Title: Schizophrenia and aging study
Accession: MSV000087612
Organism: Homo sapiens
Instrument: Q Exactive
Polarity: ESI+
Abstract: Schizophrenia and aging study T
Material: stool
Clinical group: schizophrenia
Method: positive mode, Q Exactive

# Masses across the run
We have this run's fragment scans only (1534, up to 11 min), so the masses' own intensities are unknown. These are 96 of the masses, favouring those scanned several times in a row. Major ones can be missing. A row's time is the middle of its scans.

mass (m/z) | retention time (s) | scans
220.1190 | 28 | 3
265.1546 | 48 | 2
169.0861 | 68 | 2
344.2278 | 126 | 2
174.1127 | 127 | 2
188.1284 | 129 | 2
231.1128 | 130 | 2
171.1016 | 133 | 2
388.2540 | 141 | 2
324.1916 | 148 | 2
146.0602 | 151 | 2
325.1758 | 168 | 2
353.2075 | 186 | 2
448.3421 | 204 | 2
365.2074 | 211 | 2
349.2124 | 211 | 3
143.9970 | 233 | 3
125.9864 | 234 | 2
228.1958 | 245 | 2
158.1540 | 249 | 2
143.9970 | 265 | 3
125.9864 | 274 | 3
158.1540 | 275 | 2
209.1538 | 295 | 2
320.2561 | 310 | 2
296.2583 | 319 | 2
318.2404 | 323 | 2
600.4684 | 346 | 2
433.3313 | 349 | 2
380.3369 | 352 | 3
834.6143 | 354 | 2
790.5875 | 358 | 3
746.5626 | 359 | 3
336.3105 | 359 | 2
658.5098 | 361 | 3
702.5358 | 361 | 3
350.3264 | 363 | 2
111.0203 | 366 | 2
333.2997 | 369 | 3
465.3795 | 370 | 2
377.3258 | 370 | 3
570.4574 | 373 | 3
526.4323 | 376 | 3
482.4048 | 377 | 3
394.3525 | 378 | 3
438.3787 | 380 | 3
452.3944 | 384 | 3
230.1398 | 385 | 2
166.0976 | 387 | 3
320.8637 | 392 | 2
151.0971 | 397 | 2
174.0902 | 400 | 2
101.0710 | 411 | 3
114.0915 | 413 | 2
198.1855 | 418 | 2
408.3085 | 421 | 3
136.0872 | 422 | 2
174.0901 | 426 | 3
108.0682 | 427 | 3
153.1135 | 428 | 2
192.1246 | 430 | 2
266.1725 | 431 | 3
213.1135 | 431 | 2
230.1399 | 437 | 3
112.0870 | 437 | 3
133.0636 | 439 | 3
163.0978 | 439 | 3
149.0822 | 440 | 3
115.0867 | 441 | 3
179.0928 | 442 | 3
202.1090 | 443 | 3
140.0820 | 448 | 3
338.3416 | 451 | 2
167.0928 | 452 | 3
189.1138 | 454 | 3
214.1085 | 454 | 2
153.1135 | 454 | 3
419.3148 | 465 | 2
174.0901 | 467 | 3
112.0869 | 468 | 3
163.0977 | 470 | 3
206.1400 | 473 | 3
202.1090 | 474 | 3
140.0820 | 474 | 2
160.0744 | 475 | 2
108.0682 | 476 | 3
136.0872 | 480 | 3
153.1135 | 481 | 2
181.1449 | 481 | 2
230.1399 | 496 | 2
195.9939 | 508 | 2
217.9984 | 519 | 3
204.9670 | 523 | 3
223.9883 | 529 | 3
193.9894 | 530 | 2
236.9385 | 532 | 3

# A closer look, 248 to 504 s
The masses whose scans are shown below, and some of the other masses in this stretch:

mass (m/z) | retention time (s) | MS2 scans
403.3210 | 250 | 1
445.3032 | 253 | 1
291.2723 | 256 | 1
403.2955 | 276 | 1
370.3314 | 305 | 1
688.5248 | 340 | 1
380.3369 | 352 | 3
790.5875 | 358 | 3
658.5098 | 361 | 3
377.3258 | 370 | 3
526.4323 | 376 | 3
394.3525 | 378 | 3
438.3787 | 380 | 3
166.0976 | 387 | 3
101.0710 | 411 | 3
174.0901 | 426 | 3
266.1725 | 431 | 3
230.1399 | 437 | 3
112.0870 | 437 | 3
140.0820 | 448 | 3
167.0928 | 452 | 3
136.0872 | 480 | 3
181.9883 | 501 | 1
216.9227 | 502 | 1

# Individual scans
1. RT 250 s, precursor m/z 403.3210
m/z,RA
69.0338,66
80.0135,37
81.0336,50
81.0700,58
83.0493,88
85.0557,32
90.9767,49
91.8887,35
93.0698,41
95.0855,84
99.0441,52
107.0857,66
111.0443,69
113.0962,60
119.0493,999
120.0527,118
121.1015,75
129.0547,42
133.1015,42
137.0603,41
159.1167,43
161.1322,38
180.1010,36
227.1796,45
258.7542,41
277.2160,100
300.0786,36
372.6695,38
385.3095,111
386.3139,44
Composition C26H43O3+; not identified further. Confidence 0.98.
Peaks: 69.0338: C4H5O+ | 81.0336: C5H5O+ | 81.0700: C6H9+ | 83.0493: C5H7O+ | 93.0698: C7H9+ | 95.0855: C7H11+ | 99.0441: C5H7O2+ | 107.0857: C8H11+ | 111.0443: C6H7O2+ | 113.0962: C7H13O+ | 119.0493: C8H7O+ | 121.1015: C9H13+ | 129.0547: C6H9O3+ | 133.1015: C10H13+ | 137.0603: C8H9O2+ | 159.1167: C12H15+ | 227.1796: C17H23+ (loss of C9H20O3) | 277.2160: C18H29O2+ (loss of C8H14O) | 385.3095: C26H41O2+ (loss of H2O)

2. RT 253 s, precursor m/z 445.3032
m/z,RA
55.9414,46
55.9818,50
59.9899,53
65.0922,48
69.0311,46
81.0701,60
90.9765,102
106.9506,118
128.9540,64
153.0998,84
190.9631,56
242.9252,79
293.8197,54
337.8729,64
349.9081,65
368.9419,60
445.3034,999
Composition C24H42N2NaO4+; not identified further. This ion alone may not settle the call.

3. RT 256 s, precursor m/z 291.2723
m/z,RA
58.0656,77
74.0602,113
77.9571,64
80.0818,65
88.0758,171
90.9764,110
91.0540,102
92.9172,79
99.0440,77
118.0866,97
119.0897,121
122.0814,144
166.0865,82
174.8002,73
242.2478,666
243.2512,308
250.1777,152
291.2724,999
Best ion formula, uncertain: C16H36NO3+. The selected precursor is its M+1 isotope peak. Confidence 0.80.

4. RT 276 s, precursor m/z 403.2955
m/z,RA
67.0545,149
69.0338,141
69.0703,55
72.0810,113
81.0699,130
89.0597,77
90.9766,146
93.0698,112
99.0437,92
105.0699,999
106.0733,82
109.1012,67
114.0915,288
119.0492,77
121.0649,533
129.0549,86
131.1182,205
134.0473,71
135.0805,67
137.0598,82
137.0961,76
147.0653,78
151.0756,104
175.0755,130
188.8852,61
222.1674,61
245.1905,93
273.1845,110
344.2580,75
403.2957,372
Best ion formula, uncertain: C24H39N2O3+. This ion alone may not settle the call. Confidence 0.73.
Peaks: 67.0545: C5H7+ | 69.0338: C4H5O+ | 69.0703: C5H9+ | 72.0810: C4H10N+ | 81.0699: C6H9+ | 93.0698: C7H9+ | 99.0437: C5H7O2+ | 105.0699: C8H9+ | 109.1012: C8H13+ | 114.0915: C6H12NO+ | 119.0492: C8H7O+ | 121.0649: C8H9O+ | 129.0549: C6H9O3+ | 131.1182: C6H15N2O+ | 135.0805: C9H11O+ | 137.0598: C8H9O2+ | 137.0961: C9H13O+ | 151.0756: C9H11O2+ | 175.0755: C11H11O2+ | 245.1905: C17H25O+ (loss of C7H14N2O2) | 273.1845: C18H25O2+ (loss of C6H14N2O) | 344.2580: C22H34NO2+ (loss of C2H5NO) | 403.2957: precursor

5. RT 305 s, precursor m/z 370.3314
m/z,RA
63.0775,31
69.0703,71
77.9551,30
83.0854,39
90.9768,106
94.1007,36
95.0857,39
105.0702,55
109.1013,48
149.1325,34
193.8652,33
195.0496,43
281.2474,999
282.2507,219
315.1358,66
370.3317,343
Ion C22H44NO3+, likely [M]+ of C22H44NO3; structure open. Confidence 0.70.
Peaks: 69.0703: C5H9+ | 105.0702: C8H9+ | 109.1013: C8H13+ | 281.2474: C18H33O2+ (loss of C4H11NO) | 370.3317: precursor
Candidates for C22H44NO3 [M]+, with the chance of each: 0.12 CCCCCCC=CCCCCCCCC(=O)OCC[N+](C)(C)CCO (in silico) | 0.88 none of these

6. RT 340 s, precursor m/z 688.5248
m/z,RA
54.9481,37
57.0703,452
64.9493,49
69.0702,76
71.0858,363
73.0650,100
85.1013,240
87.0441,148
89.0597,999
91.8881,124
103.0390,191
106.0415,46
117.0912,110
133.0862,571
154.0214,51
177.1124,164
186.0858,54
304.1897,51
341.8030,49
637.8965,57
By mass alone: 133.0862 C6H13O3+, 117.0912 C6H13O2+, 103.0390 C4H7O3+, 89.0597 C4H9O2+, 87.0441 C4H7O2+, 85.1013 C6H13+, 73.0650 C4H9O+, 71.0858 C5H11+, 69.0702 C5H9+, 57.0703 C4H9+. No confident formula. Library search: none.

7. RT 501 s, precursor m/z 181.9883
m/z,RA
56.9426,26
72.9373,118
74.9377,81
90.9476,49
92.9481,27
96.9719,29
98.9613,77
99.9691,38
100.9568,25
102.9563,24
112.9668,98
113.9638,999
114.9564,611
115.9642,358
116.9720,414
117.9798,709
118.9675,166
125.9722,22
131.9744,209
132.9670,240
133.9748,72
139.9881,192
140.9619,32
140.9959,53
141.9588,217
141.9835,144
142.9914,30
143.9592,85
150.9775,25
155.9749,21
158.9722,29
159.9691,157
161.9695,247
Reads as inorganic or metal-containing ion. Confidence 0.80.

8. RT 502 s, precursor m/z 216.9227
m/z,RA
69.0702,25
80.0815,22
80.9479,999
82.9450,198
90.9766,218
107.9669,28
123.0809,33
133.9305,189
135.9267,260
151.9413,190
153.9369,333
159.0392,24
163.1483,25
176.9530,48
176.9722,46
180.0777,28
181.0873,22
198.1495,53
Reads as inorganic or metal-containing ion. Confidence 0.80.

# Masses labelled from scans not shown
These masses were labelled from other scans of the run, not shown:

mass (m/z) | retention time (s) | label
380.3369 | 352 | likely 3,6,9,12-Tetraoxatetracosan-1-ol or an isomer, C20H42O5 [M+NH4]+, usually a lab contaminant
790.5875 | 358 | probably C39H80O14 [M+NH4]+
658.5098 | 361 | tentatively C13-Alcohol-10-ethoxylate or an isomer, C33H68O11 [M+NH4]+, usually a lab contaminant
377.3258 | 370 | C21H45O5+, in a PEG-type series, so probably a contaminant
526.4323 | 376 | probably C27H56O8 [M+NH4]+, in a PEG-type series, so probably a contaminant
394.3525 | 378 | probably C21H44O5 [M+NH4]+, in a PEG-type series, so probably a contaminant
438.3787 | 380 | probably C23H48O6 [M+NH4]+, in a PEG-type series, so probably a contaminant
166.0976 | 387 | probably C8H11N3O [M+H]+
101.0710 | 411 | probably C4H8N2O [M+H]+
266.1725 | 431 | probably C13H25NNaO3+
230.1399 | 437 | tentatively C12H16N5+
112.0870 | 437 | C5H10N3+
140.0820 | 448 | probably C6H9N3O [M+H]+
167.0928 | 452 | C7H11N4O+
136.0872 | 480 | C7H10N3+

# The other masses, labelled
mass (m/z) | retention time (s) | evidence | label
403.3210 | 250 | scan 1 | C26H43O3+
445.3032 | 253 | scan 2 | probably C24H42N2NaO4+
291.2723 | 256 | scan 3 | perhaps an isotope peak of C16H36NO3+
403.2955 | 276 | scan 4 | tentatively C24H39N2O3+
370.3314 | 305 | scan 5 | probably C22H44NO3 [M]+
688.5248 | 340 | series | likely an ethoxylated polymer, in a series 44.026 Da apart in neutral mass
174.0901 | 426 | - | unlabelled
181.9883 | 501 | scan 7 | probably an inorganic or metal-containing ion
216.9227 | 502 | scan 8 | probably an inorganic or metal-containing ion